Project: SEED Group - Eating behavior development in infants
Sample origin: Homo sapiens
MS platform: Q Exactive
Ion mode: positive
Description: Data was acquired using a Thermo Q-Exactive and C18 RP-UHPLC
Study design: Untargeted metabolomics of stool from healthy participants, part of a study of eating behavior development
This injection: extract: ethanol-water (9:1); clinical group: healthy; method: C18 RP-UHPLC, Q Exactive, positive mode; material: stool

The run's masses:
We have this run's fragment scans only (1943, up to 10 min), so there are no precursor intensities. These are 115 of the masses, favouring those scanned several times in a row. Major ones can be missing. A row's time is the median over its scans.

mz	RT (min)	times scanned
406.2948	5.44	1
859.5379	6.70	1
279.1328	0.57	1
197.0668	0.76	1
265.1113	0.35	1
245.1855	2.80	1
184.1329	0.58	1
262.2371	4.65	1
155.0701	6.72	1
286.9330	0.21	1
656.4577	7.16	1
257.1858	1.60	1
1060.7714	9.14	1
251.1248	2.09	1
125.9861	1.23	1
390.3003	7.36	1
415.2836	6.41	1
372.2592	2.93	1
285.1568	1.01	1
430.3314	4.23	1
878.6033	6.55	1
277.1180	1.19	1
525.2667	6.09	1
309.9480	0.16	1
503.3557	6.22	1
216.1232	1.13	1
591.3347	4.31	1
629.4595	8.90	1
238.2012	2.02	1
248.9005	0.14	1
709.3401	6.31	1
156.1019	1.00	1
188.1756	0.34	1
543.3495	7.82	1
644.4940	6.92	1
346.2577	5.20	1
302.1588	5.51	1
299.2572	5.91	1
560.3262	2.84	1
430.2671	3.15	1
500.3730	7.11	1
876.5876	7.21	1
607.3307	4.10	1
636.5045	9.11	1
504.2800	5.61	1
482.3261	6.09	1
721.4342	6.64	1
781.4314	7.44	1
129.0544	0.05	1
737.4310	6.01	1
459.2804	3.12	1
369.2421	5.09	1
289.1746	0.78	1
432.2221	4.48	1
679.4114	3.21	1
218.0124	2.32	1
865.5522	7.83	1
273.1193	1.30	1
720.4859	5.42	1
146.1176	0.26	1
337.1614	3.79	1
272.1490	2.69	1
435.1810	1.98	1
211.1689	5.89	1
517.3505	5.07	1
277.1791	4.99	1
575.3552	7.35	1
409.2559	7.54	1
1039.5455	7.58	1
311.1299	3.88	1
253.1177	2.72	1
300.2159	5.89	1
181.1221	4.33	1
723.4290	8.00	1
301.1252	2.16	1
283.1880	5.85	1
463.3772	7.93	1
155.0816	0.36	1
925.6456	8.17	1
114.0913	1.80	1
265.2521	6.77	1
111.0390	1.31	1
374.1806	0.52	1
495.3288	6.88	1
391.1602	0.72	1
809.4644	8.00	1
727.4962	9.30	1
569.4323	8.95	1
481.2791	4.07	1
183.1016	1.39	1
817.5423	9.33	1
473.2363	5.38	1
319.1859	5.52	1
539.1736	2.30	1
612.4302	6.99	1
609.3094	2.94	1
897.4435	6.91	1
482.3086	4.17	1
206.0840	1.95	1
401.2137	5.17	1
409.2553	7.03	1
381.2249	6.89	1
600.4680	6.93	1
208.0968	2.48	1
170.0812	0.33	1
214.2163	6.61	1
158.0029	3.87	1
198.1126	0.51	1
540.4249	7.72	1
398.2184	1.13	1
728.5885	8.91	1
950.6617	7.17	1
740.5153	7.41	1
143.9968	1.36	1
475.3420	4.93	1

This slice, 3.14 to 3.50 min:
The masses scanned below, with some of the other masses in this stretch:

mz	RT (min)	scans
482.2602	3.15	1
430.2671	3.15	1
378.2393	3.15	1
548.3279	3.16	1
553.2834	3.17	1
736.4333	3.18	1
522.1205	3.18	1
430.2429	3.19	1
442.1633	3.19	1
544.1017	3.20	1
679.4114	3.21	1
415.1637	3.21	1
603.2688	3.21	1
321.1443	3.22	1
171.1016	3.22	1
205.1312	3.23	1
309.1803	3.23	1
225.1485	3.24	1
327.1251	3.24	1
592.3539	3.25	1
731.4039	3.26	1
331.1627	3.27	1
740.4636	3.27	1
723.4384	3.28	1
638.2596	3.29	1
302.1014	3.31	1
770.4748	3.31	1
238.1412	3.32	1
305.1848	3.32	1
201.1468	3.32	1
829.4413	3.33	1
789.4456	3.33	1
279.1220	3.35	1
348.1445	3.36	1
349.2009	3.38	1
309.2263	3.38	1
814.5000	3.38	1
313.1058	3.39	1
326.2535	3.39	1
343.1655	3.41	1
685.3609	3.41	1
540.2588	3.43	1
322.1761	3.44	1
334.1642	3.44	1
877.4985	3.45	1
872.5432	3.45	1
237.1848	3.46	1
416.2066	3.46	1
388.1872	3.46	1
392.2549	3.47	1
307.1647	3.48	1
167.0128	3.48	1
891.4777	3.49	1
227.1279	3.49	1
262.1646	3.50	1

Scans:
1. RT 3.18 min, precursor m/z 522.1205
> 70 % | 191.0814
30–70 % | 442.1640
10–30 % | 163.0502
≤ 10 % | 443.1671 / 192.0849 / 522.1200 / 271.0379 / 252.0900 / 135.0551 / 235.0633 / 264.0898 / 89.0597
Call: C22H25ClN5O6S+; most likely C22H24ClN5O6S as [M+H]+. No structure assigned.
Structure candidates for C22H24ClN5O6S [M+H]+, most likely first:
O=c1[nH]c2cccc(OS(=O)(=O)O)c2n1CCCN1CCC(n2c(=O)[nH]c3cc(Cl)ccc32)CC1 (in silico): 0.07
O=c1[nH]c2cc(OS(=O)(=O)O)ccc2n1CCCN1CCC(n2c(=O)[nH]c3cc(Cl)ccc32)CC1 (in silico): 0.07
other: 0.86
Assigned peaks:
m/z 163.0502 C8H7N2O2+
m/z 191.0814 C10H11N2O2+
m/z 442.1640 C22H25ClN5O3+ (SO3 lost)
m/z 522.1200 C22H25ClN5O6S+ precursor

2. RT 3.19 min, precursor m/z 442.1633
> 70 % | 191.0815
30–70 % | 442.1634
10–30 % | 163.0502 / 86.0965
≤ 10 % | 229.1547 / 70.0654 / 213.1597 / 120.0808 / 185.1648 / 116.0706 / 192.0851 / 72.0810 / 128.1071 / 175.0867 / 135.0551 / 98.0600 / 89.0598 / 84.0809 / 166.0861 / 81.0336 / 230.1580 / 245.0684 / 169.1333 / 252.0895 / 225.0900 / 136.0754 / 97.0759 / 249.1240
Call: Tentatively O=c1[nH]c2cc(O)ccc2n1CCCN1CCC(n2c(=O)[nH]c3cc(Cl)ccc32)CC1 or a related isomer (C22H24ClN5O3, [M+H]+).
Structure candidates for C22H24ClN5O3 [M+H]+, most likely first:
O=c1[nH]c2cc(O)ccc2n1CCCN1CCC(n2c(=O)[nH]c3cc(Cl)ccc32)CC1: 0.39
O=c1[nH]c2ccc(O)cc2n1CCCN1CCC(n2c(=O)[nH]c3cc(Cl)ccc32)CC1: 0.21
O=c1[nH]c2cccc(O)c2n1CCCN1CCC(n2c(=O)[nH]c3cc(Cl)ccc32)CC1: 0.10
other: 0.30
Assigned peaks:
m/z 70.0654 C4H8N+
m/z 72.0810 C4H10N+
m/z 86.0965 C5H12N+
m/z 116.0706 C5H10NO2+
m/z 120.0808 C8H10N+
m/z 163.0502 C8H7N2O2+
m/z 191.0815 C10H11N2O2+
m/z 442.1634 C22H25ClN5O3+ precursor

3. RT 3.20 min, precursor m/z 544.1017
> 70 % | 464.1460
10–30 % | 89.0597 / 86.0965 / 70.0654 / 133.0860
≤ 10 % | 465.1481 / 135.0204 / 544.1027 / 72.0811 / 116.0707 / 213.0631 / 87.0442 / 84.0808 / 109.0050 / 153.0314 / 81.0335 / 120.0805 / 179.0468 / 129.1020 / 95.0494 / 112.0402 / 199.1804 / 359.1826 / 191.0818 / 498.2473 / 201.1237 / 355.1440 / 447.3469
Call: Elutes with scan 1, and together they fit one molecule, C22H24ClN5O6S, as [M+H]+ there and [M+Na]+ here. That would make the ion C22H24ClN5NaO6S+.
Assigned peaks:
m/z 70.0654 C4H8N+
m/z 72.0811 C4H10N+
m/z 84.0808 C5H10N+
m/z 86.0965 C5H12N+
m/z 87.0442 C4H7O2+
m/z 116.0707 C5H10NO2+
m/z 464.1460 C22H24ClN5NaO3+ (SO3 lost)
m/z 544.1027 C22H24ClN5NaO6S+ precursor

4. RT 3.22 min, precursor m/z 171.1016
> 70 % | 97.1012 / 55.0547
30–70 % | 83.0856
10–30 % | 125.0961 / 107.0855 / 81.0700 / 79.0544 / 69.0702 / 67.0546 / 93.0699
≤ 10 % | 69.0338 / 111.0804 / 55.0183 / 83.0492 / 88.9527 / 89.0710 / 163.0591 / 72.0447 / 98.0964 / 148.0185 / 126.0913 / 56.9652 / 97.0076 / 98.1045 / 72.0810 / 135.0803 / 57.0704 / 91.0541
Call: Composition C9H15O3+; not identified further. Likely class: Lactones.
Assigned peaks:
m/z 55.0183 C3H3O+
m/z 55.0547 C4H7+
m/z 67.0546 C5H7+
m/z 69.0338 C4H5O+
m/z 69.0702 C5H9+
m/z 79.0544 C6H7+ (C3H8O3 lost)
m/z 81.0700 C6H9+ (C3H6O3 lost)
m/z 83.0492 C5H7O+ (C4H8O2 lost)
m/z 83.0856 C6H11+ (C3H4O3 lost)
m/z 93.0699 C7H9+ (C2H6O3 lost)
m/z 97.1012 C7H13+ (C2H2O3 lost)
m/z 107.0855 C8H11+ (CH2O2 + H2O lost)
m/z 111.0804 C7H11O+ (C2H4O2 lost)
m/z 125.0961 C8H13O+ (CH2O2 lost)

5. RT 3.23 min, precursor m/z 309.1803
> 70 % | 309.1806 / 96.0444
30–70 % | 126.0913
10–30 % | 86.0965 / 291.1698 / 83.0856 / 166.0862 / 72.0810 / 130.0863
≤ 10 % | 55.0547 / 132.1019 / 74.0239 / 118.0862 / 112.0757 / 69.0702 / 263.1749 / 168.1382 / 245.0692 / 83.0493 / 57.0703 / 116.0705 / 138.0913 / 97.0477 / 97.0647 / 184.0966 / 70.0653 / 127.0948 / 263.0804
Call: Composition C16H25N2O4+; not identified further.
Assigned peaks:
m/z 55.0547 C4H7+
m/z 69.0702 C5H9+
m/z 72.0810 C4H10N+
m/z 74.0239 C2H4NO2+
m/z 83.0493 C5H7O+
m/z 83.0856 C6H11+
m/z 86.0965 C5H12N+
m/z 96.0444 C5H6NO+
m/z 112.0757 C6H10NO+
m/z 118.0862 C5H12NO2+
m/z 126.0913 C7H12NO+
m/z 130.0863 C6H12NO2+
m/z 132.1019 C6H14NO2+
m/z 166.0862 C9H12NO2+
m/z 168.1382 C10H18NO+
m/z 263.1749 C15H23N2O2+ (CH2O2 lost)
m/z 291.1698 C16H23N2O3+ (H2O lost)
m/z 309.1806 C16H25N2O4+ precursor

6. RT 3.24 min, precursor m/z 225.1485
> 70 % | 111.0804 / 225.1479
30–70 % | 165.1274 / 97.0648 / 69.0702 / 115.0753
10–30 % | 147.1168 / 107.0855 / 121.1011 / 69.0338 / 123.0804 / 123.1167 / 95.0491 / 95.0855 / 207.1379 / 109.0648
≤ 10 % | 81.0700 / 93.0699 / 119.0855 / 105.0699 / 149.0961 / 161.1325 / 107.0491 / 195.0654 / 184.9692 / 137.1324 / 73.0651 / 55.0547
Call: Composition C13H21O3+; not identified further.
Assigned peaks:
m/z 55.0547 C4H7+
m/z 69.0338 C4H5O+
m/z 69.0702 C5H9+
m/z 73.0651 C4H9O+
m/z 81.0700 C6H9+
m/z 93.0699 C7H9+
m/z 95.0491 C6H7O+
m/z 95.0855 C7H11+
m/z 97.0648 C6H9O+
m/z 105.0699 C8H9+
m/z 107.0491 C7H7O+
m/z 107.0855 C8H11+
m/z 109.0648 C7H9O+
m/z 111.0804 C7H11O+
m/z 115.0753 C6H11O2+
m/z 119.0855 C9H11+
m/z 123.0804 C8H11O+
m/z 123.1167 C9H15+
m/z 137.1324 C10H17+ (C3H4O3 lost)
m/z 147.1168 C11H15+ (C2H6O3 lost)
m/z 149.0961 C10H13O+ (C3H8O2 lost)
m/z 161.1325 C12H17+ (CH2O2 + H2O lost)
m/z 165.1274 C11H17O+ (C2H4O2 lost)
m/z 207.1379 C13H19O2+ (H2O lost)
m/z 225.1479 C13H21O3+ precursor

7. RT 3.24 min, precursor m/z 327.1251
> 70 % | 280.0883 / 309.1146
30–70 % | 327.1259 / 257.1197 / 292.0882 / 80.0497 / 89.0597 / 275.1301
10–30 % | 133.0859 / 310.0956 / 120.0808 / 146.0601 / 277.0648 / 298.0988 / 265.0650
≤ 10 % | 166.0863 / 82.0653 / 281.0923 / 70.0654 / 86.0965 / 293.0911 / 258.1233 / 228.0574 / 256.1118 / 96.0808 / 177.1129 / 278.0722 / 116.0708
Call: Tentatively OC1Cc2cccnc2C(=C2CCNCC2)c2ccc(Cl)cc21 or a related isomer (C19H19ClN2O, [M+H]+). Likely class: Benzazepines.
Structure candidates for C19H19ClN2O [M+H]+, most likely first:
OC1Cc2cccnc2C(=C2CCNCC2)c2ccc(Cl)cc21: 0.11
OC1Cc2cc(Cl)ccc2C(=C2CCNCC2)c2ncccc21: 0.09
[O-][n+]1cccc2c1C(=C1CCNCC1)c1ccc(Cl)cc1CC2: 0.04
OC1(C2CCNCC2)c2ccc(Cl)cc2C=Cc2cccnc21: 0.03
other: 0.73
Assigned peaks:
m/z 70.0654 C4H8N+
m/z 80.0497 C5H6N+
m/z 82.0653 C5H8N+
m/z 86.0965 C5H12N+
m/z 96.0808 C6H10N+
m/z 120.0808 C8H10N+
m/z 146.0601 C9H8NO+
m/z 228.0574 C14H11ClN+ (C5H9NO lost)
m/z 257.1197 C19H15N+•
m/z 265.0650 C17H12ClN+•
m/z 277.0648 C18H12ClN+•
m/z 278.0722 C18H13ClN+
m/z 280.0883 C18H15ClN+ (CH5NO lost)
m/z 292.0882 C19H15ClN+ (H2O + NH3 lost)
m/z 298.0988 C18H17ClNO+ (CH3N lost)
m/z 309.1146 C19H18ClN2+ (H2O lost)
m/z 327.1259 C19H20ClN2O+ precursor

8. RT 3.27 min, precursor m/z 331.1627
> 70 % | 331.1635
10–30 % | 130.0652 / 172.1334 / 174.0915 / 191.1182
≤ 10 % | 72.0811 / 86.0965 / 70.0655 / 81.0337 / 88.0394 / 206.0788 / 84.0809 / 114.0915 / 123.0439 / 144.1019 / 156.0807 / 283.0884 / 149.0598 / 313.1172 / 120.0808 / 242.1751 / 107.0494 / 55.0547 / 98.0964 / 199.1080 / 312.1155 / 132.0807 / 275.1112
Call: Best ion formula, uncertain: C16H24N2NaO4+. Likely class: Carboxylic acids and derivatives. Another ion of the same compound would help confirm this.
Assigned peaks:
m/z 55.0547 C4H7+
m/z 70.0655 C4H8N+
m/z 72.0811 C4H10N+
m/z 81.0337 C5H5O+
m/z 84.0809 C5H10N+
m/z 86.0965 C5H12N+
m/z 88.0394 C3H6NO2+
m/z 98.0964 C6H12N+
m/z 107.0494 C7H7O+
m/z 114.0915 C6H12NO+
m/z 120.0808 C8H10N+
m/z 123.0439 C7H7O2+
m/z 130.0652 C9H8N+
m/z 132.0807 C9H10N+
m/z 144.1019 C7H14NO2+
m/z 149.0598 C9H9O2+
m/z 156.0807 C11H10N+
m/z 172.1334 C9H18NO2+
m/z 174.0915 C11H12NO+
m/z 191.1182 C11H15N2O+
m/z 199.1080 C9H15N2O3+
m/z 206.0788 C9H13NNaO3+
m/z 331.1635 C16H24N2NaO4+ precursor

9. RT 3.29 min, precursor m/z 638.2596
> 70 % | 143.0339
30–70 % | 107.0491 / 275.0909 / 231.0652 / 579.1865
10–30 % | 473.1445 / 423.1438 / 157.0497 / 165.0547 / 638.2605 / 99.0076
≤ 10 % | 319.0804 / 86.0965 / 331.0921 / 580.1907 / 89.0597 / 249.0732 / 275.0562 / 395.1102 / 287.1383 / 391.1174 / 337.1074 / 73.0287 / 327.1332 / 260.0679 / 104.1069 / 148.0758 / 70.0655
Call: Mass differences fit C3H9N to 579.1865. Low-mass fragments fit 99.0076 C4H3O3+, 89.0597 C4H9O2+, 86.0965 C5H12N+.

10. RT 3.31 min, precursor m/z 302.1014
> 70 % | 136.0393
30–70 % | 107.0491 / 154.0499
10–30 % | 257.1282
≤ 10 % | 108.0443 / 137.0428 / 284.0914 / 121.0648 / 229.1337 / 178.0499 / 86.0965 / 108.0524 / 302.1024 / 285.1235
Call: C16H16NO5+; most likely C16H15NO5 as [M+H]+. No structure assigned.
Assigned peaks:
m/z 107.0491 C7H7O+
m/z 136.0393 C7H6NO2+
m/z 154.0499 C7H8NO3+
m/z 302.1024 C16H16NO5+ precursor

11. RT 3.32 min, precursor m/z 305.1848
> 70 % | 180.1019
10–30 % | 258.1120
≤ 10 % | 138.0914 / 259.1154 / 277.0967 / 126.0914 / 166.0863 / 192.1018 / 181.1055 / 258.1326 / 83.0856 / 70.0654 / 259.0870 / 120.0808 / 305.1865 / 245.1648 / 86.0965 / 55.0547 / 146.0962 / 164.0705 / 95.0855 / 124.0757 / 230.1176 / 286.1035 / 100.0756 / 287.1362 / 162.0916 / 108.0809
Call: Best ion formula, uncertain: C17H25N2O3+. This scan alone may not settle the call.
Assigned peaks:
m/z 126.0914 C7H12NO+
m/z 138.0914 C8H12NO+
m/z 166.0863 C9H12NO2+
m/z 180.1019 C10H14NO2+
m/z 192.1018 C11H14NO2+
m/z 305.1865 C17H25N2O3+ precursor

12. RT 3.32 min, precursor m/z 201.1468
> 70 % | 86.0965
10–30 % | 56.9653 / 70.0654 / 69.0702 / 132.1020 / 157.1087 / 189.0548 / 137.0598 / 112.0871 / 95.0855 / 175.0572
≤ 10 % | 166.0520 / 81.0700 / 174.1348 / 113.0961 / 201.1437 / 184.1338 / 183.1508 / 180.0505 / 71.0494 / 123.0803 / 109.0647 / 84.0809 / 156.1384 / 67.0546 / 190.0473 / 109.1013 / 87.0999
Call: Low-mass fragments fit 174.1348 C6H16N5O+, 132.1020 C6H14NO2+, 113.0961 C7H13O+, 95.0855 C7H11+, 81.0700 C6H9+, 71.0494 C4H7O+.

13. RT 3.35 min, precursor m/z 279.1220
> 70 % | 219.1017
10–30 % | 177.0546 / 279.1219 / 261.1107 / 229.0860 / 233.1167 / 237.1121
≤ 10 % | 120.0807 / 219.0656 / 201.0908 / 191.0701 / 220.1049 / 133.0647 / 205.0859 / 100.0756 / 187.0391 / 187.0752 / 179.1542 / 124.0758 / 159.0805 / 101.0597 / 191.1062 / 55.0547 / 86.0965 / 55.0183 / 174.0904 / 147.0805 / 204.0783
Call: C15H19O5+; most likely C15H18O5 as [M+H]+. No structure assigned.
Assigned peaks:
m/z 133.0647 C9H9O+
m/z 159.0805 C11H11O+
m/z 177.0546 C10H9O3+
m/z 187.0752 C12H11O2+ (C3H8O3 lost)
m/z 191.0701 C11H11O3+ (C4H8O2 lost)
m/z 201.0908 C13H13O2+ (C2H6O3 lost)
m/z 205.0859 C12H13O3+ (C3H6O2 lost)
m/z 219.0656 C12H11O4+ (C3H8O lost)
m/z 219.1017 C13H15O3+ (C2H4O2 lost)
m/z 229.0860 C14H13O3+
m/z 233.1167 C14H17O3+ (CH2O2 lost)
m/z 237.1121 C13H17O4+ (C2H2O lost)
m/z 261.1107 C15H17O4+ (H2O lost)
m/z 279.1219 C15H19O5+ precursor

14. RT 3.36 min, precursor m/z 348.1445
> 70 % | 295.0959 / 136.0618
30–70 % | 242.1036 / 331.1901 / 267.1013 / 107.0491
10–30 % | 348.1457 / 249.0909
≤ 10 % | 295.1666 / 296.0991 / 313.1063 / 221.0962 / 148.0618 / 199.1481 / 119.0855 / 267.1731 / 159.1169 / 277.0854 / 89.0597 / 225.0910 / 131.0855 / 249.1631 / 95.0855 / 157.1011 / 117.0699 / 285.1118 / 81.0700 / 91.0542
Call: Best ion formula, uncertain: C18H22NO6+.
Assigned peaks:
m/z 107.0491 C7H7O+
m/z 119.0855 C9H11+
m/z 199.1481 C15H19+
m/z 221.0962 C16H13O+
m/z 242.1036 C11H16NO5+
m/z 249.0909 C17H13O2+
m/z 267.1013 C17H15O3+
m/z 295.0959 C18H15O4+ (2 H2O + NH3 lost)
m/z 313.1063 C18H17O5+ (H2O + NH3 lost)
m/z 348.1457 C18H22NO6+ precursor

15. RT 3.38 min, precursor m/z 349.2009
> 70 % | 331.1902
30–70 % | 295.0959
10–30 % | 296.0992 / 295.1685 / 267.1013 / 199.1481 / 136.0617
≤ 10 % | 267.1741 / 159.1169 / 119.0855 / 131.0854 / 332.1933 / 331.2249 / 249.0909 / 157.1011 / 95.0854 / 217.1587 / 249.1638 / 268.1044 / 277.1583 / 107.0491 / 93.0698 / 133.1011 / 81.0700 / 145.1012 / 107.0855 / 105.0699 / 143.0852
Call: C20H29O5+; most likely C20H28O5 as [M+H]+. No structure assigned.
Assigned peaks:
m/z 81.0700 C6H9+
m/z 93.0698 C7H9+
m/z 95.0854 C7H11+
m/z 105.0699 C8H9+
m/z 107.0491 C7H7O+
m/z 107.0855 C8H11+
m/z 119.0855 C9H11+
m/z 131.0854 C10H11+
m/z 133.1011 C10H13+
m/z 143.0852 C11H11+
m/z 145.1012 C11H13+
m/z 157.1011 C12H13+
m/z 159.1169 C12H15+
m/z 199.1481 C15H19+
m/z 217.1587 C15H21O+
m/z 249.1638 C19H21+
m/z 267.1741 C19H23O+
m/z 277.1583 C20H21O+
m/z 295.1685 C20H23O2+ (3 H2O lost)
m/z 331.1902 C20H27O4+ (H2O lost)

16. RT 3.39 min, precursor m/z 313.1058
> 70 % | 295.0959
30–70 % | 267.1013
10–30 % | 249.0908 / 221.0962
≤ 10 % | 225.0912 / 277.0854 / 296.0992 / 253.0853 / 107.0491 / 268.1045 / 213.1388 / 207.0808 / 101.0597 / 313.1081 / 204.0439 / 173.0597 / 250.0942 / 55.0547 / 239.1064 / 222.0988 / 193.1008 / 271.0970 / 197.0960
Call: C18H17O5+; most likely C18H16O5 as [M+H]+. No structure assigned.
Assigned peaks:
m/z 107.0491 C7H7O+
m/z 221.0962 C16H13O+ (C2H4O4 lost)
m/z 225.0912 C15H13O2+ (C3H4O3 lost)
m/z 249.0908 C17H13O2+ (CH2O2 + H2O lost)
m/z 253.0853 C16H13O3+ (C2H4O2 lost)
m/z 267.1013 C17H15O3+ (CH2O2 lost)
m/z 277.0854 C18H13O3+ (2 H2O lost)
m/z 295.0959 C18H15O4+ (H2O lost)
m/z 313.1081 C18H17O5+ precursor

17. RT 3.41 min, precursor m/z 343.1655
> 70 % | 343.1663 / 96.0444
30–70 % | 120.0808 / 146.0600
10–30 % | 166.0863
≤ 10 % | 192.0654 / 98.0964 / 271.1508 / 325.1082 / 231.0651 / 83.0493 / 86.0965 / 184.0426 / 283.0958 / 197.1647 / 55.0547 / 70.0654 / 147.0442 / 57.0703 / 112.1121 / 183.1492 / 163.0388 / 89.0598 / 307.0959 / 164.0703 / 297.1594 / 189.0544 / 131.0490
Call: C19H23N2O4+; most likely C19H22N2O4 as [M+H]+. No structure assigned.
Assigned peaks:
m/z 55.0547 C4H7+
m/z 83.0493 C5H7O+
m/z 86.0965 C5H12N+
m/z 96.0444 C5H6NO+
m/z 98.0964 C6H12N+
m/z 120.0808 C8H10N+
m/z 146.0600 C9H8NO+
m/z 166.0863 C9H12NO2+
m/z 192.0654 C10H10NO3+
m/z 231.0651 C13H11O4+
m/z 283.0958 C17H15O4+ (C2H8N2 lost)
m/z 343.1663 C19H23N2O4+ precursor

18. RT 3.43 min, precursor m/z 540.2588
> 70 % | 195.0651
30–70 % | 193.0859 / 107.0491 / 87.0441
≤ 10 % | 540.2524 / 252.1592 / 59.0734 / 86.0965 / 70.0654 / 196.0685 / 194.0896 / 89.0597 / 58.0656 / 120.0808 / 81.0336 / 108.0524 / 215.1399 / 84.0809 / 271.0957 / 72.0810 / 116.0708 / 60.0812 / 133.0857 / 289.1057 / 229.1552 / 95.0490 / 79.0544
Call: Low-mass fragments fit 87.0441 C4H7O2+, 86.0965 C5H12N+.

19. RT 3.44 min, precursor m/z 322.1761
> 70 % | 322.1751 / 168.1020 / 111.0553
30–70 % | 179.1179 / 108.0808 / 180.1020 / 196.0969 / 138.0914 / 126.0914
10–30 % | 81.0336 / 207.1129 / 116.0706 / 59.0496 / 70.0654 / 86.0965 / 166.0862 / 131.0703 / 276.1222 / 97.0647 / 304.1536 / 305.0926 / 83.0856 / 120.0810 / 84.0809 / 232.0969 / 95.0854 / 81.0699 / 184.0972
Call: Best ion formula, uncertain: C16H24N3O4+.
Assigned peaks:
m/z 59.0496 C3H7O+
m/z 70.0654 C4H8N+
m/z 81.0336 C5H5O+
m/z 81.0699 C6H9+
m/z 83.0856 C6H11+
m/z 84.0809 C5H10N+
m/z 86.0965 C5H12N+
m/z 95.0854 C7H11+
m/z 97.0647 C6H9O+
m/z 108.0808 C7H10N+
m/z 111.0553 C5H7N2O+
m/z 116.0706 C5H10NO2+
m/z 120.0810 C8H10N+
m/z 126.0914 C7H12NO+
m/z 131.0703 C6H11O3+
m/z 138.0914 C8H12NO+
m/z 166.0862 C9H12NO2+
m/z 168.1020 C9H14NO2+
m/z 179.1179 C10H15N2O+
m/z 180.1020 C10H14NO2+
m/z 184.0972 C9H14NO3+
m/z 196.0969 C10H14NO3+
m/z 207.1129 C11H15N2O2+
m/z 232.0969 C13H14NO3+ (C3H10N2O lost)
m/z 276.1222 C15H18NO4+ (CH6N2 lost)
m/z 322.1751 C16H24N3O4+ precursor

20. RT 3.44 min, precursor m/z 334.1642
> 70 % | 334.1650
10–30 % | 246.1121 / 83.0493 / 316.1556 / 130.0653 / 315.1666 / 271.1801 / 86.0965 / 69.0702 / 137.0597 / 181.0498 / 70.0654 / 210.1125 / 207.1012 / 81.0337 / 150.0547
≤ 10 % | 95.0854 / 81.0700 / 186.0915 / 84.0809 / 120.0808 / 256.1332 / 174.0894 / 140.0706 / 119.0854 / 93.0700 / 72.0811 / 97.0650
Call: C18H24NO5+; most likely C18H23NO5 as [M+H]+. No structure assigned.
Assigned peaks:
m/z 69.0702 C5H9+
m/z 70.0654 C4H8N+
m/z 72.0811 C4H10N+
m/z 81.0337 C5H5O+
m/z 81.0700 C6H9+
m/z 83.0493 C5H7O+
m/z 84.0809 C5H10N+
m/z 86.0965 C5H12N+
m/z 93.0700 C7H9+
m/z 95.0854 C7H11+
m/z 97.0650 C6H9O+
m/z 119.0854 C9H11+
m/z 120.0808 C8H10N+
m/z 130.0653 C9H8N+
m/z 137.0597 C8H9O2+
m/z 140.0706 C7H10NO2+
m/z 150.0547 C8H8NO2+
m/z 181.0498 C9H9O4+
m/z 186.0915 C12H12NO+
m/z 207.1012 C12H15O3+
m/z 210.1125 C11H16NO3+
m/z 246.1121 C14H16NO3+ (C4H8O2 lost)
m/z 256.1332 C16H18NO2+ (C2H6O3 lost)
m/z 316.1556 C18H22NO4+ (H2O lost)
m/z 334.1650 C18H24NO5+ precursor

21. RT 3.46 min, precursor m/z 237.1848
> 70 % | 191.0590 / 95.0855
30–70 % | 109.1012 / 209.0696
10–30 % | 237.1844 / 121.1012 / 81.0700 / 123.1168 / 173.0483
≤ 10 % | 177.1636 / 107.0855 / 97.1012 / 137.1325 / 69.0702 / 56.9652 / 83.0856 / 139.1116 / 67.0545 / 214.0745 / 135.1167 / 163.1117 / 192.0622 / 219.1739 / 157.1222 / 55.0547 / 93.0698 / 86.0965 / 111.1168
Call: C15H25O2+; most likely C15H24O2 as [M+H]+. No structure assigned.
Assigned peaks:
m/z 55.0547 C4H7+
m/z 67.0545 C5H7+
m/z 69.0702 C5H9+
m/z 81.0700 C6H9+
m/z 83.0856 C6H11+
m/z 93.0698 C7H9+
m/z 95.0855 C7H11+
m/z 97.1012 C7H13+
m/z 107.0855 C8H11+
m/z 109.1012 C8H13+
m/z 123.1168 C9H15+
m/z 135.1167 C10H15+
m/z 137.1325 C10H17+
m/z 139.1116 C9H15O+ (C6H10O lost)
m/z 157.1222 C9H17O2+ (C6H8 lost)
m/z 163.1117 C11H15O+ (C4H10O lost)
m/z 177.1636 C13H21+ (C2H4O2 lost)
m/z 219.1739 C15H23O+ (H2O lost)
m/z 237.1844 C15H25O2+ precursor

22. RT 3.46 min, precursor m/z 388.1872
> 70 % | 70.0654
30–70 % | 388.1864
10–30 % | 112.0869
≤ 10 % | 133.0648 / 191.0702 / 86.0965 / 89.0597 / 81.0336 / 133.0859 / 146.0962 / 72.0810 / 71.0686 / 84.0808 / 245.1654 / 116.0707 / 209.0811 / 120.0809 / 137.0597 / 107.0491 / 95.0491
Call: C20H26N3O5+; most likely C20H25N3O5 as [M+H]+. No structure assigned. This scan alone may not settle the call.
Assigned peaks:
m/z 70.0654 C4H8N+
m/z 86.0965 C5H12N+
m/z 112.0869 C5H10N3+
m/z 133.0648 C9H9O+
m/z 191.0702 C11H11O3+
m/z 388.1864 C20H26N3O5+ precursor

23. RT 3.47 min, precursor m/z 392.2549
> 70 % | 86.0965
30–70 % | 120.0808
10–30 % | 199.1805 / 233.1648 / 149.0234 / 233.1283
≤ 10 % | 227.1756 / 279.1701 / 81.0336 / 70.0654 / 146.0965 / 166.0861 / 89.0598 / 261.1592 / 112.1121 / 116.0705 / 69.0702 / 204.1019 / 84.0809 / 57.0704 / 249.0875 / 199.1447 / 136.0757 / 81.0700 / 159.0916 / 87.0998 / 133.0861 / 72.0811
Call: C21H34N3O4+; most likely C21H33N3O4 as [M+H]+. No structure assigned.
Structure candidates for C21H33N3O4 [M+H]+, most likely first:
Ile-Phe-Ile, CCC(C)C(N)C(=O)NC(Cc1ccccc1)C(=O)NC(C(=O)O)C(C)CC: 0.09
Leu-Phe-Ile, CCC(C)C(NC(=O)C(Cc1ccccc1)NC(=O)C(N)CC(C)C)C(=O)O: 0.07
Leu-Phe-Leu, CC(C)CC(N)C(=O)NC(Cc1ccccc1)C(=O)NC(CC(C)C)C(=O)O: 0.05
Ile-Phe-Leu, CCC(C)C(N)C(=O)NC(Cc1ccccc1)C(=O)NC(CC(C)C)C(=O)O: 0.03
other: 0.76
Assigned peaks:
m/z 70.0654 C4H8N+
m/z 81.0336 C5H5O+
m/z 86.0965 C5H12N+
m/z 120.0808 C8H10N+
m/z 146.0965 C10H12N+
m/z 149.0234 C8H5O3+
m/z 166.0861 C9H12NO2+
m/z 199.1805 C11H23N2O+
m/z 227.1756 C12H23N2O2+
m/z 233.1283 C13H17N2O2+
m/z 233.1648 C14H21N2O+
m/z 261.1592 C15H21N2O2+
m/z 279.1701 C15H23N2O3+

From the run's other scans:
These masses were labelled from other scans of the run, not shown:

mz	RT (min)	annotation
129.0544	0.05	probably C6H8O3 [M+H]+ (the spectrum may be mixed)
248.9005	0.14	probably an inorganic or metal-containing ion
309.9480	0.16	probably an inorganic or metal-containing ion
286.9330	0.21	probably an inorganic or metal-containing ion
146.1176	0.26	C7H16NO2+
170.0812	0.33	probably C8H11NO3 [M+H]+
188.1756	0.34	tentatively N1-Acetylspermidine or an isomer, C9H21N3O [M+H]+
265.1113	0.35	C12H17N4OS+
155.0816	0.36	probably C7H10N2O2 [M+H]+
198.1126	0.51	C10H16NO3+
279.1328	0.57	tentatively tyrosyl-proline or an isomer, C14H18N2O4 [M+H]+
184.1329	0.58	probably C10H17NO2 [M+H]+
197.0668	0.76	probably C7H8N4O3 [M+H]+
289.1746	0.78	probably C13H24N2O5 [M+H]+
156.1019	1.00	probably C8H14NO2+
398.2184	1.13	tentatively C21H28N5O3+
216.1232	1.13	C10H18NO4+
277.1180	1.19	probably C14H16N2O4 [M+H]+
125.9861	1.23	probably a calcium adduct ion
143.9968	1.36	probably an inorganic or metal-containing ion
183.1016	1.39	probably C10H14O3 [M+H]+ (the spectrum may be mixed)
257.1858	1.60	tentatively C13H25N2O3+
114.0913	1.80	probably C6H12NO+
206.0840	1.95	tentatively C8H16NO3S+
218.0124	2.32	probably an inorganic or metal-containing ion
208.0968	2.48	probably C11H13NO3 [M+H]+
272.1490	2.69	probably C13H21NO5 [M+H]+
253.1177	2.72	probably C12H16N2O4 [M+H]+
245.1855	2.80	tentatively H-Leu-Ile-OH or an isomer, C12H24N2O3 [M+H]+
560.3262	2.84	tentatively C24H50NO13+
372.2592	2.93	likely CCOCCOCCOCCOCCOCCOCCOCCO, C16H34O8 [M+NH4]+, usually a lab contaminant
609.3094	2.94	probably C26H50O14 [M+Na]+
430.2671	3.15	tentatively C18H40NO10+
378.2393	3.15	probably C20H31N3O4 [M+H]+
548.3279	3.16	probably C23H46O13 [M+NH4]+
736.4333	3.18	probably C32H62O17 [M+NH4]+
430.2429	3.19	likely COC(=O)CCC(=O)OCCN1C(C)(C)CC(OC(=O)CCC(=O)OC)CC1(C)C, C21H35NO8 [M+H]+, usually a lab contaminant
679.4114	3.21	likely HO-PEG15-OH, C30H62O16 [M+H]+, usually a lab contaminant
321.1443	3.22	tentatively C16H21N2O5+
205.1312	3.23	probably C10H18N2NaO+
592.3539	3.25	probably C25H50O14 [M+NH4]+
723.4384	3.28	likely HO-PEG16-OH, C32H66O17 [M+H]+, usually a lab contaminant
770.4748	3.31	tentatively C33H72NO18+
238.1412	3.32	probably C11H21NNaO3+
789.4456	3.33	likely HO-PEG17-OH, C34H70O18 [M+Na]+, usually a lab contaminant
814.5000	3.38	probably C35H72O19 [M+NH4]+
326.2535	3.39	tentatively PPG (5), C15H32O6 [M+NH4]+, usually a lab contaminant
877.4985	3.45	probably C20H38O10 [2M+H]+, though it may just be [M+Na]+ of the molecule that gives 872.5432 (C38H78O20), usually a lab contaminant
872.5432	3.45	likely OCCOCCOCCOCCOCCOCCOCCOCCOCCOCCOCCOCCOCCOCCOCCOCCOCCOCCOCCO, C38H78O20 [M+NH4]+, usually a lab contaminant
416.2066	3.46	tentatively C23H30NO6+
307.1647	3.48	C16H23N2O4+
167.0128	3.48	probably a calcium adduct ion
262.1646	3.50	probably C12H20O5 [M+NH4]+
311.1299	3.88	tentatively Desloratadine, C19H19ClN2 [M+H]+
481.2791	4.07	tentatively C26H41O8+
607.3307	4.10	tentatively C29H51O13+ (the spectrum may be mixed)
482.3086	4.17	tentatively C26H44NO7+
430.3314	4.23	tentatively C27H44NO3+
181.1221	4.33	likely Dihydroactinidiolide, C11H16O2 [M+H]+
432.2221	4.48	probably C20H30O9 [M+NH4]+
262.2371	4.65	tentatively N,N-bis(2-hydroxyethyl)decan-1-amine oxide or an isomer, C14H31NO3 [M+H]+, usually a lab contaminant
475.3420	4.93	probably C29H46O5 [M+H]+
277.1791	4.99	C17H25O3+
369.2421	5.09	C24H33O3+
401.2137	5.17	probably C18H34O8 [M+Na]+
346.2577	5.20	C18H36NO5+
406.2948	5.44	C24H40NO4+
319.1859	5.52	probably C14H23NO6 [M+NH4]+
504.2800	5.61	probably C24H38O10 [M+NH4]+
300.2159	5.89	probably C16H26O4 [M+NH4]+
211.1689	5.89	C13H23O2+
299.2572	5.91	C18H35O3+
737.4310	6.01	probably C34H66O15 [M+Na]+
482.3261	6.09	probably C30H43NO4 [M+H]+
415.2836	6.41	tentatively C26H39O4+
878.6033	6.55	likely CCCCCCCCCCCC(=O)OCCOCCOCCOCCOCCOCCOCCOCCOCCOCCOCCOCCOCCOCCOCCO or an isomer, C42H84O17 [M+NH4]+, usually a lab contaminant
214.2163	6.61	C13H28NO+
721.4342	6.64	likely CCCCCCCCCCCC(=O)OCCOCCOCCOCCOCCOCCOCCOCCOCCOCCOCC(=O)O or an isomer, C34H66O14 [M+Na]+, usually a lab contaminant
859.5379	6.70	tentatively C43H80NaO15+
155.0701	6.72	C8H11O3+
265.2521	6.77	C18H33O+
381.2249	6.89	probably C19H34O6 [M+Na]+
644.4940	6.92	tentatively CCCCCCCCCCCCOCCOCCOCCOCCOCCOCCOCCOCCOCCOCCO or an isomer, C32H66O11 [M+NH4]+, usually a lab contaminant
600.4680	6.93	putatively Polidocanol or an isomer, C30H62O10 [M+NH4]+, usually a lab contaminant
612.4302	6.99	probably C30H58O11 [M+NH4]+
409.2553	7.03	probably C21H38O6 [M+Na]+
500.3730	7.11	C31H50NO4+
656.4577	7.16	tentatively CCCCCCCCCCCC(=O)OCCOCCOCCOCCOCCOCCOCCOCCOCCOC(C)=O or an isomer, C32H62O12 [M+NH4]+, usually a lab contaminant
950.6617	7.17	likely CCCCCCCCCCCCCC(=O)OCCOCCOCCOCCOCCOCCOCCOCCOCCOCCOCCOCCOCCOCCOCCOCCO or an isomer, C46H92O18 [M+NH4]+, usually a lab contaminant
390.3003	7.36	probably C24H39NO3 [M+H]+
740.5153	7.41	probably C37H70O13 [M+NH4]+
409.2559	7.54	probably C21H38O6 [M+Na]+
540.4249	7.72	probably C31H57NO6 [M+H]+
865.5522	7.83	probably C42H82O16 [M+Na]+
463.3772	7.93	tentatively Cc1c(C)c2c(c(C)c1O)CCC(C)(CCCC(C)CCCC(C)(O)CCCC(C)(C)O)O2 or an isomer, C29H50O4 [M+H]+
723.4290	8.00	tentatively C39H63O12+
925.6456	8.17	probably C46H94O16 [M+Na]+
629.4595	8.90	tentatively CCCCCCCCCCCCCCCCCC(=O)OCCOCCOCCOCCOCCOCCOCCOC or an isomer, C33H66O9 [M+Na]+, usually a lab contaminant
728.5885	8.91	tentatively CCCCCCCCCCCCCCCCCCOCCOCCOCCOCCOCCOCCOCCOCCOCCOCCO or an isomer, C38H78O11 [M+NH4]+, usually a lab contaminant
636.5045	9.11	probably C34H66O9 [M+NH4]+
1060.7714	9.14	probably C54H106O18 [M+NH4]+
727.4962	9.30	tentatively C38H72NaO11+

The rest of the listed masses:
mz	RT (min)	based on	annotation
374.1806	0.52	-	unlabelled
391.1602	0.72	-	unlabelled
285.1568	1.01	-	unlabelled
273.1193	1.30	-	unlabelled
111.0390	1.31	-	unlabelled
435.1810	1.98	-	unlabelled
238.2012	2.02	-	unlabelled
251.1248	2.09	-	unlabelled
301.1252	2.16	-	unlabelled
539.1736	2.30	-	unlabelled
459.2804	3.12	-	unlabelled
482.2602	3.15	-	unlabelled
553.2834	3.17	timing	probably [M+Na]+ of the molecule that gives 548.3279 (C23H46O13)
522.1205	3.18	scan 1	probably C22H24ClN5O6S [M+H]+
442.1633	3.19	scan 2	tentatively O=c1[nH]c2cc(O)ccc2n1CCCN1CCC(n2c(=O)[nH]c3cc(Cl)ccc32)CC1 or an isomer, C22H24ClN5O3 [M+H]+
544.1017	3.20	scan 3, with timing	probably [M+Na]+ of the molecule that gives 522.1205 (C22H24ClN5O6S)
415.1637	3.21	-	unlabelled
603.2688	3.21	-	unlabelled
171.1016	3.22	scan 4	C9H15O3+
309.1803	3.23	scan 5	C16H25N2O4+
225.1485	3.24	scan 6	C13H21O3+
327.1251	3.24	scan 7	tentatively OC1Cc2cccnc2C(=C2CCNCC2)c2ccc(Cl)cc21 or an isomer, C19H19ClN2O [M+H]+
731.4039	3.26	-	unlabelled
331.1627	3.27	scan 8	tentatively C16H24N2NaO4+
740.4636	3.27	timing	probably [M+NH4]+ of the molecule that gives 723.4384 (likely HO-PEG16-OH), usually a lab contaminant
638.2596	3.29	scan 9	unlabelled
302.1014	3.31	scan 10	probably C16H15NO5 [M+H]+
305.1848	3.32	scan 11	tentatively C17H25N2O3+
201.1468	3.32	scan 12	unlabelled
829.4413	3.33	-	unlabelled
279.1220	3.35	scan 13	probably C15H18O5 [M+H]+
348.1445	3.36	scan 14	tentatively C18H22NO6+
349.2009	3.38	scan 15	probably C20H28O5 [M+H]+
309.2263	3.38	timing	probably [M+H]+ of the molecule that gives 326.2535 (tentatively PPG (5)), usually a lab contaminant
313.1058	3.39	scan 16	probably C18H16O5 [M+H]+
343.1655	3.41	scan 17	probably C19H22N2O4 [M+H]+
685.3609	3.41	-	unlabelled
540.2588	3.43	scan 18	unlabelled
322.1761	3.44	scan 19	tentatively C16H24N3O4+
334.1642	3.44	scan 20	probably C18H23NO5 [M+H]+
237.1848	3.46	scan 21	probably C15H24O2 [M+H]+
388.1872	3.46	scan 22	probably C20H25N3O5 [M+H]+
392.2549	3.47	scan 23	probably C21H33N3O4 [M+H]+
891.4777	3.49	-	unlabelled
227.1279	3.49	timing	probably [M+H-H2O]+ of the molecule that gives 262.1646 (C12H20O5)
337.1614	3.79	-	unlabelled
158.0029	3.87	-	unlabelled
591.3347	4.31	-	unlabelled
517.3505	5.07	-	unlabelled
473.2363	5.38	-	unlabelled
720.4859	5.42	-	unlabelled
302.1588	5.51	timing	probably [M+H]+ of the molecule that gives 319.1859 (C14H23NO6)
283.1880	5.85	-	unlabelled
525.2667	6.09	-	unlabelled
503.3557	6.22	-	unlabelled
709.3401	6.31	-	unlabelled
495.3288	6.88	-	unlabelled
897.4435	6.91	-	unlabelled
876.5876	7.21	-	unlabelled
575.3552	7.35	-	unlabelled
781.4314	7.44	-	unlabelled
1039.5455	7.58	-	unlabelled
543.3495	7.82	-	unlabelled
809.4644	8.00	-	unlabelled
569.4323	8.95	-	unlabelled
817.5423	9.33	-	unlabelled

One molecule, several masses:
- At 3.16 min, 2 masses probably come from one molecule, C23H46O13: 548.3279 [M+NH4]+ and 553.2834 [M+Na]+.
- At 3.18 min, 2 masses probably come from one molecule, C22H24ClN5O6S: 522.1205 [M+H]+ and 544.1017 [M+Na]+.
- At 3.28 min, 2 masses probably come from one molecule, likely HO-PEG16-OH (C32H66O17), usually a lab contaminant: 723.4384 [M+H]+ and 740.4636 [M+NH4]+.
- At 3.39 min, 2 masses probably come from one molecule, tentatively PPG (5) (C15H32O6), usually a lab contaminant: 326.2535 [M+NH4]+ and 309.2263 [M+H]+.
- At 3.50 min, 2 masses probably come from one molecule, C12H20O5: 262.1646 [M+NH4]+ and 227.1279 [M+H-H2O]+.
- At 5.52 min, 2 masses probably come from one molecule, C14H23NO6: 319.1859 [M+NH4]+ and 302.1588 [M+H]+.